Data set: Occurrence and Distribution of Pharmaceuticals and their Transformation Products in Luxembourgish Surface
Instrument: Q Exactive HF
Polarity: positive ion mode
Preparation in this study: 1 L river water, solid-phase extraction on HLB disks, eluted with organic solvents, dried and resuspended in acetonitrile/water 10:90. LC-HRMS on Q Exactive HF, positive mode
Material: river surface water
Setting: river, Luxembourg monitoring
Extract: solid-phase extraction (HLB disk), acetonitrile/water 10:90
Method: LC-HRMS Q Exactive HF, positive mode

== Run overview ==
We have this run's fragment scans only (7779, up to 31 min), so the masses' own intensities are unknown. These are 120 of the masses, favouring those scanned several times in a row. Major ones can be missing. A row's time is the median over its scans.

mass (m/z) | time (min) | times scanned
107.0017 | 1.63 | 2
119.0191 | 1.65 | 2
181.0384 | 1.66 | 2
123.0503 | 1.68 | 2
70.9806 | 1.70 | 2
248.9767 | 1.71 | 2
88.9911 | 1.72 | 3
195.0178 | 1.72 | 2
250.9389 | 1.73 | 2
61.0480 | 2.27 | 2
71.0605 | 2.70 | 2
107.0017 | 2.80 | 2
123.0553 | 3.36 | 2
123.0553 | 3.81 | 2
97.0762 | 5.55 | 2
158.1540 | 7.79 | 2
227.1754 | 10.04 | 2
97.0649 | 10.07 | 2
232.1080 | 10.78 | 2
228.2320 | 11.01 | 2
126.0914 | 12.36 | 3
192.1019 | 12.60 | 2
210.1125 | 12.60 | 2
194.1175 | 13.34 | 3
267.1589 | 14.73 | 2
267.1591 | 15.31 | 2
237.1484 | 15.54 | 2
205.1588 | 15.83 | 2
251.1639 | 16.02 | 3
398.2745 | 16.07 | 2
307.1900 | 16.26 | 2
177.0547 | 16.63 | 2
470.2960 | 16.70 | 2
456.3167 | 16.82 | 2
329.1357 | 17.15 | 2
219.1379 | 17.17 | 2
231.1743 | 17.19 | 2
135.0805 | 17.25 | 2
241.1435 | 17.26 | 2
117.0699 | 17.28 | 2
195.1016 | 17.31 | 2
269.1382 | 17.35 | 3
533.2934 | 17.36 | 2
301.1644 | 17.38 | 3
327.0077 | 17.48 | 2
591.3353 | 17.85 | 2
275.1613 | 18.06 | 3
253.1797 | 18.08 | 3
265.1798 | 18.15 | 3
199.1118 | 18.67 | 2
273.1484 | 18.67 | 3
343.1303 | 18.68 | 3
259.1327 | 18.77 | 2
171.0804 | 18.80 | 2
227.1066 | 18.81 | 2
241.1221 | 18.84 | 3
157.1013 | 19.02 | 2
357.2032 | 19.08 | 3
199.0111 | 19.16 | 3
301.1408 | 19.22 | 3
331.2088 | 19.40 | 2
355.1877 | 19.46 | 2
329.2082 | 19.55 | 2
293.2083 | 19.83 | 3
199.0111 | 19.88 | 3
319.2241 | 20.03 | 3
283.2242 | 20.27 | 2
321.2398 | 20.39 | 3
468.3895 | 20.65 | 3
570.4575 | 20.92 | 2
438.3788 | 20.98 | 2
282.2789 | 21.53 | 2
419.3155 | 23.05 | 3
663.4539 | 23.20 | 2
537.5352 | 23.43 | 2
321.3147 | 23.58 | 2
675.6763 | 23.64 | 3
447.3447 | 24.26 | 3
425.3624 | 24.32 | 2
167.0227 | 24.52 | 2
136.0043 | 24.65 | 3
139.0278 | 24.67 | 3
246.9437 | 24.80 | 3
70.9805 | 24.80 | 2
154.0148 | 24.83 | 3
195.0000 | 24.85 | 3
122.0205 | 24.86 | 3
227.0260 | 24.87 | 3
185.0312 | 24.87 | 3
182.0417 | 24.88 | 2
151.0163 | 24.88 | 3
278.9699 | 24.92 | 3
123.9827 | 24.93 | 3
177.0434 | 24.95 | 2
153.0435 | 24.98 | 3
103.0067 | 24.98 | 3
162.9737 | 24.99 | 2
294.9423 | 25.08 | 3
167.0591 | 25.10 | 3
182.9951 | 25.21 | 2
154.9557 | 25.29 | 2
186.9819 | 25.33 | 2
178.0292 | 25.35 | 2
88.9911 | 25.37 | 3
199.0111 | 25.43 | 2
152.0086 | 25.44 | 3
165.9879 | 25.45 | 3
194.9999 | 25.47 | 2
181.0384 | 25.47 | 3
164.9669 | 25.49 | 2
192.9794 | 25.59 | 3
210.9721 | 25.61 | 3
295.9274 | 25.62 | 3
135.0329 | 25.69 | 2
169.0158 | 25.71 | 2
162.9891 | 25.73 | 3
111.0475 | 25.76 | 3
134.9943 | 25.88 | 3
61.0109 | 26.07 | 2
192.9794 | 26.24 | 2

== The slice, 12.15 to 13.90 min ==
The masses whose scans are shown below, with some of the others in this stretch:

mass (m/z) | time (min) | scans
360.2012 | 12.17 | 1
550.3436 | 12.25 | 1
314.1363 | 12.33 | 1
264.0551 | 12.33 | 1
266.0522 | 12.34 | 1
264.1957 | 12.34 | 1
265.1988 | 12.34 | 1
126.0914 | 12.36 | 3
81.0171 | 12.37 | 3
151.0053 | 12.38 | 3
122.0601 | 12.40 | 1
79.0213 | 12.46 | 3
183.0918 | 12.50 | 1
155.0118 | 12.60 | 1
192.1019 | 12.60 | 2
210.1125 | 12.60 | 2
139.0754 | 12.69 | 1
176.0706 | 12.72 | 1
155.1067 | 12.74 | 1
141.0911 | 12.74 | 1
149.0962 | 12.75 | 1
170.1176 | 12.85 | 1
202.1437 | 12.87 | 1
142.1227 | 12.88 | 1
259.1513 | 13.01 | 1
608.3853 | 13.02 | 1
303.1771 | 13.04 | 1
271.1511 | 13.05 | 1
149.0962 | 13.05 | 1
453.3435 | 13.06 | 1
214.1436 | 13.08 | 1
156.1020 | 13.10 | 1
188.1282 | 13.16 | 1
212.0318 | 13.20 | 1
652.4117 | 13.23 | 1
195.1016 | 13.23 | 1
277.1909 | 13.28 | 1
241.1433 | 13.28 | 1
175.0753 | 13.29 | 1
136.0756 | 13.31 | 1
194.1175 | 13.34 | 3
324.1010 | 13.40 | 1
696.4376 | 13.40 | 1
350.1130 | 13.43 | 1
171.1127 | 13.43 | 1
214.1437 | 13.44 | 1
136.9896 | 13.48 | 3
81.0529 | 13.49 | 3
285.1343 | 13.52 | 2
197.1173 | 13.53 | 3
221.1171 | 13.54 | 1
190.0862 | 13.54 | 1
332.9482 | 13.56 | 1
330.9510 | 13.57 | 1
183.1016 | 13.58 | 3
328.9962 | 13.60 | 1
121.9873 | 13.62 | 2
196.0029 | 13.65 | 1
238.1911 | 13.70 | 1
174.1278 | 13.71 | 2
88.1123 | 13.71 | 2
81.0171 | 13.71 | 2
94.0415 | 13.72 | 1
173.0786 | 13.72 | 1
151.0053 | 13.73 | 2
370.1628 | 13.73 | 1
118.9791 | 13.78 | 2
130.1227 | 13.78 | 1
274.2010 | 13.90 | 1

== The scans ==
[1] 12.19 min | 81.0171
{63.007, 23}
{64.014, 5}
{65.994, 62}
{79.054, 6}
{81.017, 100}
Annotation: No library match. No confident formula. Precursor loses H2O to 63.007.

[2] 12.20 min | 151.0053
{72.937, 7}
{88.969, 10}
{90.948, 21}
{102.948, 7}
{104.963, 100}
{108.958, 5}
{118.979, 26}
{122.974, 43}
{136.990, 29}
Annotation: Reads as inorganic or metal-containing ion. Confidence 0.80.

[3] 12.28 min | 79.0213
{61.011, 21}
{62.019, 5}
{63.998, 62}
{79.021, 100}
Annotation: C2H6OS, seen as [M+H]+; assigned to Dimethyl sulfoxide, C[S+](C)[O-]. Confidence 0.90.
Annotated peaks: 79.021 = C2H7OS+ (precursor); 61.011 = C2H5S+
Ranked candidates for C2H6OS [M+H]+: Dimethyl sulfoxide, C[S+](C)[O-] (0.90); none of these (0.10)

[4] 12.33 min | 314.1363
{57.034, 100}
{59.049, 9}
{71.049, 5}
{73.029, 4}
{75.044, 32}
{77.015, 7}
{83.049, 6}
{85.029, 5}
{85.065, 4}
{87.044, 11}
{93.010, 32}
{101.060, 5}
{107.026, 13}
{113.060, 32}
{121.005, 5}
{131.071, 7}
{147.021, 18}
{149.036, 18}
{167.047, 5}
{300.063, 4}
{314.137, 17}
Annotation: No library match. Tentative formulas, best first: C11H25NO7P+ 0.88. The first would be C11H24NO7P as [M+H]+. If C11H25NO7P+: assigned ions: 167.047 C5H12O4P+, 149.036 C5H10O3P+, 147.021 C5H8O3P+, 131.071 C6H11O3+, 121.005 C3H6O3P+, 113.060 C6H9O2+, 101.060 C5H9O2+, 87.044 C4H7O2+, 85.065 C5H9O+, 85.029 C4H5O2+, 83.049 C5H7O+, 75.044 C3H7O2+, 73.029 C3H5O2+, 71.049 C4H7O+, 59.049 C3H7O+, 57.034 C3H5O+.

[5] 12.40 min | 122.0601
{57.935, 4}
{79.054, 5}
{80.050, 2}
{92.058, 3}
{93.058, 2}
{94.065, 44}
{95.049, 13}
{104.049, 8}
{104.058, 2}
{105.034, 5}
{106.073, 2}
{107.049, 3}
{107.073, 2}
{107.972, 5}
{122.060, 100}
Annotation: Composition C7H8NO+; not identified further. Confidence 1.00.
Annotated peaks: 122.060 = C7H8NO+ (precursor); 105.034 = C7H5O+; 104.049 = C7H6N+; 95.049 = C6H7O+; 94.065 = C6H8N+; 80.050 = C5H6N+; 79.054 = C6H7+

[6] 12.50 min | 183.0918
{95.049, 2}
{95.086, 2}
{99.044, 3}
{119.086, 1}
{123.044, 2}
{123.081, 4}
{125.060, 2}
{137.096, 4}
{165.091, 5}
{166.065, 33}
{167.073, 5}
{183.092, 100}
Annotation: Ion C12H11N2+, likely [M+H]+ of C12H10N2; structure open. Confidence 0.98.
Annotated peaks: 183.092 = C12H11N2+ (precursor); 167.073 = C12H9N+•; 166.065 = C12H8N+

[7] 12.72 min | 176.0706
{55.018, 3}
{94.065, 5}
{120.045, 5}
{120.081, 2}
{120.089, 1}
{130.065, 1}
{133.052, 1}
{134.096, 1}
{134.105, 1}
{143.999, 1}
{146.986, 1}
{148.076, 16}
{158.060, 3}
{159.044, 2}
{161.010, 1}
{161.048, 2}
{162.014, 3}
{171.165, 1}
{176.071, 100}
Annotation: Ion C10H10NO2+, likely [M+H]+ of C10H9NO2; structure open. Confidence 0.84.
Annotated peaks: 176.071 = C10H10NO2+ (precursor); 161.048 = C9H7NO2+•; 159.044 = C10H7O2+; 158.060 = C10H8NO+; 148.076 = C9H10NO+; 130.065 = C9H8N+; 120.081 = C8H10N+; 120.045 = C7H6NO+; 94.065 = C6H8N+; 55.018 = C3H3O+

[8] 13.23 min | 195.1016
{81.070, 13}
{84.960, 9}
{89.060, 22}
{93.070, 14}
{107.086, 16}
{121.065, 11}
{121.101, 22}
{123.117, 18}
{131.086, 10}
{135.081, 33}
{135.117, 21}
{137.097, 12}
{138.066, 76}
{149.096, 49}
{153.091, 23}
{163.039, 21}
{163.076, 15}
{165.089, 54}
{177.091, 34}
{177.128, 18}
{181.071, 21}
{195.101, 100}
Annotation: Composition C11H15O3+; not identified further. Confidence 0.99.
Annotated peaks: 195.101 = C11H15O3+ (precursor); 177.091 = C11H13O2+; 163.076 = C10H11O2+; 153.091 = C9H13O2+; 149.096 = C10H13O+; 137.097 = C9H13O+; 135.081 = C9H11O+; 131.086 = C10H11+; 123.117 = C9H15+; 121.101 = C9H13+; 121.065 = C8H9O+; 107.086 = C8H11+; 93.070 = C7H9+; 81.070 = C6H9+
Ranked candidates for C11H14O3 [M+H]+: 2,6-dimethyl-4-oxatricyclo[5.2.1.02,6]decane-3,5-dione, CC12C(=O)OC(=O)C1(C)C1CCC2C1 (0.14); 2,6-dimethyl-10-oxatricyclo[5.2.1.02,6]decane-3,5-dione, CC12C(=O)CC(=O)C1(C)C1CCC2O1 (0.12); 1,3-dimethyl-4-oxatricyclo[4.3.1.03,7]decane-2,5-dione, CC12CCC3C(C1)C(=O)OC3(C)C2=O (0.04); none of these (0.70)

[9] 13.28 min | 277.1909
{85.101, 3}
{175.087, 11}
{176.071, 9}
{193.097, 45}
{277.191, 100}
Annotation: Ion C16H25N2O2+, likely [M+H]+ of C16H24N2O2; structure open. Confidence 0.98.
Annotated peaks: 277.191 = C16H25N2O2+ (precursor); 193.097 = C10H13N2O2+; 176.071 = C10H10NO2+; 175.087 = C10H11N2O+; 85.101 = C6H13+

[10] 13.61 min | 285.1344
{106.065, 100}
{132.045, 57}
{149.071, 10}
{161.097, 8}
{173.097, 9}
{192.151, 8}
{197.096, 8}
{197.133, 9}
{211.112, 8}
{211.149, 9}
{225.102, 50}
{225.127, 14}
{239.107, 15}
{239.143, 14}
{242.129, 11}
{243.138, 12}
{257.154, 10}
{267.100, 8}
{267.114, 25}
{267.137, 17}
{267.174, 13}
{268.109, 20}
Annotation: Ion formula probably C15H17N4O2+. Confidence 0.68.
Annotated peaks: 268.109 = C15H14N3O2+; 243.138 = C14H17N3O+•; 242.129 = C14H16N3O+; 239.107 = C14H13N3O+•; 225.127 = C14H15N3+•; 225.102 = C14H13N2O+; 173.097 = C12H13O+; 161.097 = C11H13O+; 149.071 = C8H9N2O+; 132.045 = C8H6NO+; 106.065 = C7H8N+
Ranked candidates for C15H16N4O2 [M+H]+: NC(=O)Nc1ccc(Cc2ccc(NC(N)=O)cc2)cc1 (0.34); none of these (0.66)

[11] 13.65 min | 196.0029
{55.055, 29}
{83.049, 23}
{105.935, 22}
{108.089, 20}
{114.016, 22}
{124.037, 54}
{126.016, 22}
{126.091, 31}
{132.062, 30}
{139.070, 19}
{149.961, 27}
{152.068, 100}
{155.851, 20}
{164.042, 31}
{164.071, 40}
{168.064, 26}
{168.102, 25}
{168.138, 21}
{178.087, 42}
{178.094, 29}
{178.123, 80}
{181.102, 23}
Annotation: Probably not a sample metabolite as such: iron adduct ion, FeC4H12O5+. A better scan would help confirm this. Confidence 0.95.

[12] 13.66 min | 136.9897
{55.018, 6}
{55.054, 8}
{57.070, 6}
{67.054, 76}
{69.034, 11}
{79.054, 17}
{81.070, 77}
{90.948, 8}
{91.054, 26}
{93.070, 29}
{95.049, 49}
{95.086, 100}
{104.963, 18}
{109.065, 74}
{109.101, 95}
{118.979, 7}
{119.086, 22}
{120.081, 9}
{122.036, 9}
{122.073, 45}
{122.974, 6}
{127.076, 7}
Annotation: Probably not a sample metabolite as such: iron adduct ion, FeC2H9O3+. A better scan would help confirm this. Confidence 0.95.

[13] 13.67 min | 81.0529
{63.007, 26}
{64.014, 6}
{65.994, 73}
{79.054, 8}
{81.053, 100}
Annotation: Ion formula probably C5H6N+. The selected precursor is its M+1 isotope peak.

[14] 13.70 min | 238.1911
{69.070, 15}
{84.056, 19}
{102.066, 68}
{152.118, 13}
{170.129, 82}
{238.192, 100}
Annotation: Ion C13H24N3O+, likely [M+H]+ of C13H23N3O; structure open. Confidence 0.95.
Annotated peaks: 238.192 = C13H24N3O+ (precursor); 170.129 = C8H16N3O+; 152.118 = C8H14N3+; 102.066 = C3H8N3O+; 84.056 = C3H6N3+; 69.070 = C5H9+

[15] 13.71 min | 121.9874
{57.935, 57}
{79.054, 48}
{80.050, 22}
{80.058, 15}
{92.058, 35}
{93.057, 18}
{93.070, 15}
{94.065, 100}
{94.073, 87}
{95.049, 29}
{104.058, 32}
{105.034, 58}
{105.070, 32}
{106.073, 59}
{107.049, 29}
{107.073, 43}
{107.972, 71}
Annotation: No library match. No confident formula.

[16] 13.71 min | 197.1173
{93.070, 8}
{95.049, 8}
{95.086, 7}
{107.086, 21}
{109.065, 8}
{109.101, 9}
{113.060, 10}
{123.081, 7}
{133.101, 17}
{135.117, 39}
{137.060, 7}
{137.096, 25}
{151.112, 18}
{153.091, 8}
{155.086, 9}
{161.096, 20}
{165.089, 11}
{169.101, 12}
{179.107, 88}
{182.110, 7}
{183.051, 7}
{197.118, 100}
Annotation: Likely Loliolide, CC1(C)CC(O)CC2(C)OC(=O)C=C12 (C11H16O3, [M+H]+). Confidence 0.81. Likely class: Benzofurans.
Annotated peaks: 197.118 = C11H17O3+ (precursor); 179.107 = C11H15O2+; 161.096 = C11H13O+; 153.091 = C9H13O2+; 151.112 = C10H15O+; 137.096 = C9H13O+; 137.060 = C8H9O2+; 135.117 = C10H15+; 133.101 = C10H13+; 123.081 = C8H11O+; 113.060 = C6H9O2+; 109.101 = C8H13+; 109.065 = C7H9O+; 107.086 = C8H11+; 95.086 = C7H11+; 95.049 = C6H7O+; 93.070 = C7H9+
Ranked candidates for C11H16O3 [M+H]+: Loliolide, CC1(C)CC(O)CC2(C)OC(=O)C=C12 (0.81); none of these (0.19)

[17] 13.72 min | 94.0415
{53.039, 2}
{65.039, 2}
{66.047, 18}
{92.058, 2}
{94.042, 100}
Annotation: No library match. No confident formula. Precursor loses CO to 66.047. Fragments with one fitting formula: 65.039 C5H5+, 53.039 C4H5+.

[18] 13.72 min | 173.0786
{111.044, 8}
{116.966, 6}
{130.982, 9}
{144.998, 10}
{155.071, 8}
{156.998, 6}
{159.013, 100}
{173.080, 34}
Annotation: Ion formula probably C6H14NaO4+. This ion alone may not settle the call. Much of the strong signal is not assigned to this ion.

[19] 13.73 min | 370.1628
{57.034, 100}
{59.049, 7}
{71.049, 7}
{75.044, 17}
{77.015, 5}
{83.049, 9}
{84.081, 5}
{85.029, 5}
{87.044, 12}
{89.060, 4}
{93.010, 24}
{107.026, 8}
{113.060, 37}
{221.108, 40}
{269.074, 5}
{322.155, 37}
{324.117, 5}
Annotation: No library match. No confident formula. Fragments with one fitting formula: 87.044 C4H7O2+, 85.029 C4H5O2+, 84.081 C5H10N+, 83.049 C5H7O+, 75.044 C3H7O2+, 71.049 C4H7O+, 59.049 C3H7O+, 57.034 C3H5O+.

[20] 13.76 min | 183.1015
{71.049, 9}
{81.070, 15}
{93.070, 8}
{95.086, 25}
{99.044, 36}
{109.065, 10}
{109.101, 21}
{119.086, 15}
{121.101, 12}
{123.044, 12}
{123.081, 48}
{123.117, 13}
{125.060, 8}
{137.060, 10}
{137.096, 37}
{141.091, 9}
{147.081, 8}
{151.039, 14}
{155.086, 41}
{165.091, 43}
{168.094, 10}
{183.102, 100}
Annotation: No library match. No confident formula. Precursor loses H2O to 165.091, CH2O2 to 137.096, C2H4O2 to 123.081, C2H2O3 to 109.101. Fragments with one fitting formula: 141.091 C8H13O2+, 137.096 C9H13O+, 125.060 C7H9O2+, 123.117 C9H15+, 123.081 C8H11O+, 123.044 C7H7O2+, 121.101 C9H13+, 119.086 C9H11+, 109.101 C8H13+, 109.065 C7H9O+, 99.044 C5H7O2+, 95.086 C7H11+, 93.070 C7H9+, 81.070 C6H9+, 71.049 C4H7O+.

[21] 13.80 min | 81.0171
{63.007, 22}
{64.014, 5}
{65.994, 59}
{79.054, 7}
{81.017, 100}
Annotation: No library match. No confident formula. Precursor loses H2O to 63.007.

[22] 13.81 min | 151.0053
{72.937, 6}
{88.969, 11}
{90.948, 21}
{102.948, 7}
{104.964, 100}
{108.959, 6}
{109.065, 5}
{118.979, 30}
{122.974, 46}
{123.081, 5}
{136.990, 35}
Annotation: Reads as inorganic or metal-containing ion. Confidence 0.80.

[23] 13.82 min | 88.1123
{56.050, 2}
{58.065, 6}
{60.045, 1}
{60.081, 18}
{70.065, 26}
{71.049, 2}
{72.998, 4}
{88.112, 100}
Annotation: Ion C5H14N+, likely [M+H]+ of C5H13N; structure open.

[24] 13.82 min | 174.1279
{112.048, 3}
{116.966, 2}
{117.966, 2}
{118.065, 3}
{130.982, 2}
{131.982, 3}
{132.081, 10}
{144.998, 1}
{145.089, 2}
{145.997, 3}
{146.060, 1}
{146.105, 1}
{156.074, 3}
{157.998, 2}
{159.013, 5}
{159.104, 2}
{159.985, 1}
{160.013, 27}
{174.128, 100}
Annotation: Composition C12H16N+; not identified further. A better scan would help confirm this.

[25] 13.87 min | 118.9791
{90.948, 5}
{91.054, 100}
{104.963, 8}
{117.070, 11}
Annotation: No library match. No confident formula.

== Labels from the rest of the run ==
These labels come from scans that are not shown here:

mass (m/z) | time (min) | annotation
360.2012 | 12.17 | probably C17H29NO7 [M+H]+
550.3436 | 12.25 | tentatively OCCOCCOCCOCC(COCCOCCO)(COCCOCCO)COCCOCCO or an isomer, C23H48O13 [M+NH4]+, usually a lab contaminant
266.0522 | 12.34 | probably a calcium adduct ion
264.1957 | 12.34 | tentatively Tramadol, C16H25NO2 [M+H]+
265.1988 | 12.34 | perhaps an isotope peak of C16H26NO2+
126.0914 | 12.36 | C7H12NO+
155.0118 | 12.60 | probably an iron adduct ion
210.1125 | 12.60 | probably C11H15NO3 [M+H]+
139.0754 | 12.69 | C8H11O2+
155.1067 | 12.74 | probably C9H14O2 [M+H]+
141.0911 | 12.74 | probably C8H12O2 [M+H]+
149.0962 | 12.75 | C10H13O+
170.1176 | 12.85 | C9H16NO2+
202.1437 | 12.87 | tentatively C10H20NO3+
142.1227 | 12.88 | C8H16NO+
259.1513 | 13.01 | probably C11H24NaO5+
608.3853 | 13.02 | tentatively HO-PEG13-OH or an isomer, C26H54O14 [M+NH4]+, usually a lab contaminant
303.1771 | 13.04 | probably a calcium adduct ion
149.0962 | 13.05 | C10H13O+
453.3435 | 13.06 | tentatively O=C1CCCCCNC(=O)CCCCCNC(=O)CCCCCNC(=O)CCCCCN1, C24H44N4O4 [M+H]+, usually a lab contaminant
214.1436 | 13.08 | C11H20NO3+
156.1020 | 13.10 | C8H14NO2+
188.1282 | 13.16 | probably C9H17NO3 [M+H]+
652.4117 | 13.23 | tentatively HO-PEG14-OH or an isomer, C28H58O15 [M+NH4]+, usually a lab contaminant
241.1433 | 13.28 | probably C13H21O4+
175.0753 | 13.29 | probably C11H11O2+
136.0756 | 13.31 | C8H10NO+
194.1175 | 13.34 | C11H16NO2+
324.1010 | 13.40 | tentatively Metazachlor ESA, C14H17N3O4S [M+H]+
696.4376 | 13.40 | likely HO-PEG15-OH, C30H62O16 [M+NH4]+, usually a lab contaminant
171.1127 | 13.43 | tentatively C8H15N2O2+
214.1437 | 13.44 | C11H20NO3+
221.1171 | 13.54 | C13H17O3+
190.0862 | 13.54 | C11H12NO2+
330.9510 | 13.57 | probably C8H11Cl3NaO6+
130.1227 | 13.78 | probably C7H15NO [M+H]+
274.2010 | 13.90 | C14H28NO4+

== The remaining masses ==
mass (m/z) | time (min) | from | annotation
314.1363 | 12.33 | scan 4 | not assigned
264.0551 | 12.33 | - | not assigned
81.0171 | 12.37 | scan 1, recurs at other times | not assigned (perhaps background, or a peak's tail)
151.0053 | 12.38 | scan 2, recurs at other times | probably an inorganic or metal-containing ion (perhaps background, or a peak's tail)
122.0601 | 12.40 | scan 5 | C7H8NO+
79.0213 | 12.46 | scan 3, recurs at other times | Dimethyl sulfoxide, C2H6OS [M+H]+, usually a lab contaminant (perhaps background, or a peak's tail)
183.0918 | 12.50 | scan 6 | probably C12H10N2 [M+H]+
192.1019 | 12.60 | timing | probably [M+H-H2O]+ of the molecule that gives 210.1125 (C11H15NO3)
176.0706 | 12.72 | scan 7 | probably C10H9NO2 [M+H]+
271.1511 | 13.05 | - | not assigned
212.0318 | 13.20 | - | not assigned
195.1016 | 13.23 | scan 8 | C11H15O3+
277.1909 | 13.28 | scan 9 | probably C16H24N2O2 [M+H]+
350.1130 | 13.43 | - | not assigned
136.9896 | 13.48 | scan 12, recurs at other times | probably an iron adduct ion (perhaps background, or a peak's tail)
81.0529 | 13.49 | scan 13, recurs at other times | perhaps an isotope peak of C5H6N+ (perhaps background, or a peak's tail)
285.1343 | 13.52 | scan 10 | tentatively C15H17N4O2+
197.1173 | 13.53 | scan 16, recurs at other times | likely Loliolide, C11H16O3 [M+H]+ (perhaps background, or a peak's tail)
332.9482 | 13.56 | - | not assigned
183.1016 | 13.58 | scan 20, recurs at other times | not assigned (perhaps background, or a peak's tail)
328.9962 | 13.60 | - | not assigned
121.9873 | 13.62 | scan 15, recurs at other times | not assigned (perhaps background, or a peak's tail)
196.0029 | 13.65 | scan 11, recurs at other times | probably an iron adduct ion (perhaps background, or a peak's tail)
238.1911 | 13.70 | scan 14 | probably C13H23N3O [M+H]+
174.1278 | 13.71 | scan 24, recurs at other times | probably C12H16N+ (perhaps background, or a peak's tail)
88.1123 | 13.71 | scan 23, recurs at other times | probably C5H13N [M+H]+ (perhaps background, or a peak's tail)
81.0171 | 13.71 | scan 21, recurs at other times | not assigned (perhaps background, or a peak's tail)
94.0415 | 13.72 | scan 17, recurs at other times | not assigned (perhaps background, or a peak's tail)
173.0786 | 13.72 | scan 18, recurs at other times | tentatively C6H14NaO4+ (the spectrum may be mixed) (perhaps background, or a peak's tail)
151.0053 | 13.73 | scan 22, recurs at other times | probably an inorganic or metal-containing ion (perhaps background, or a peak's tail)
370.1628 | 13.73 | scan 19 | not assigned
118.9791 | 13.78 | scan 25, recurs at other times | not assigned (perhaps background, or a peak's tail)

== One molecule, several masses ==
- At 12.60 min, 2 masses probably come from one molecule, C11H15NO3: 210.1125 [M+H]+ and 192.1019 [M+H-H2O]+.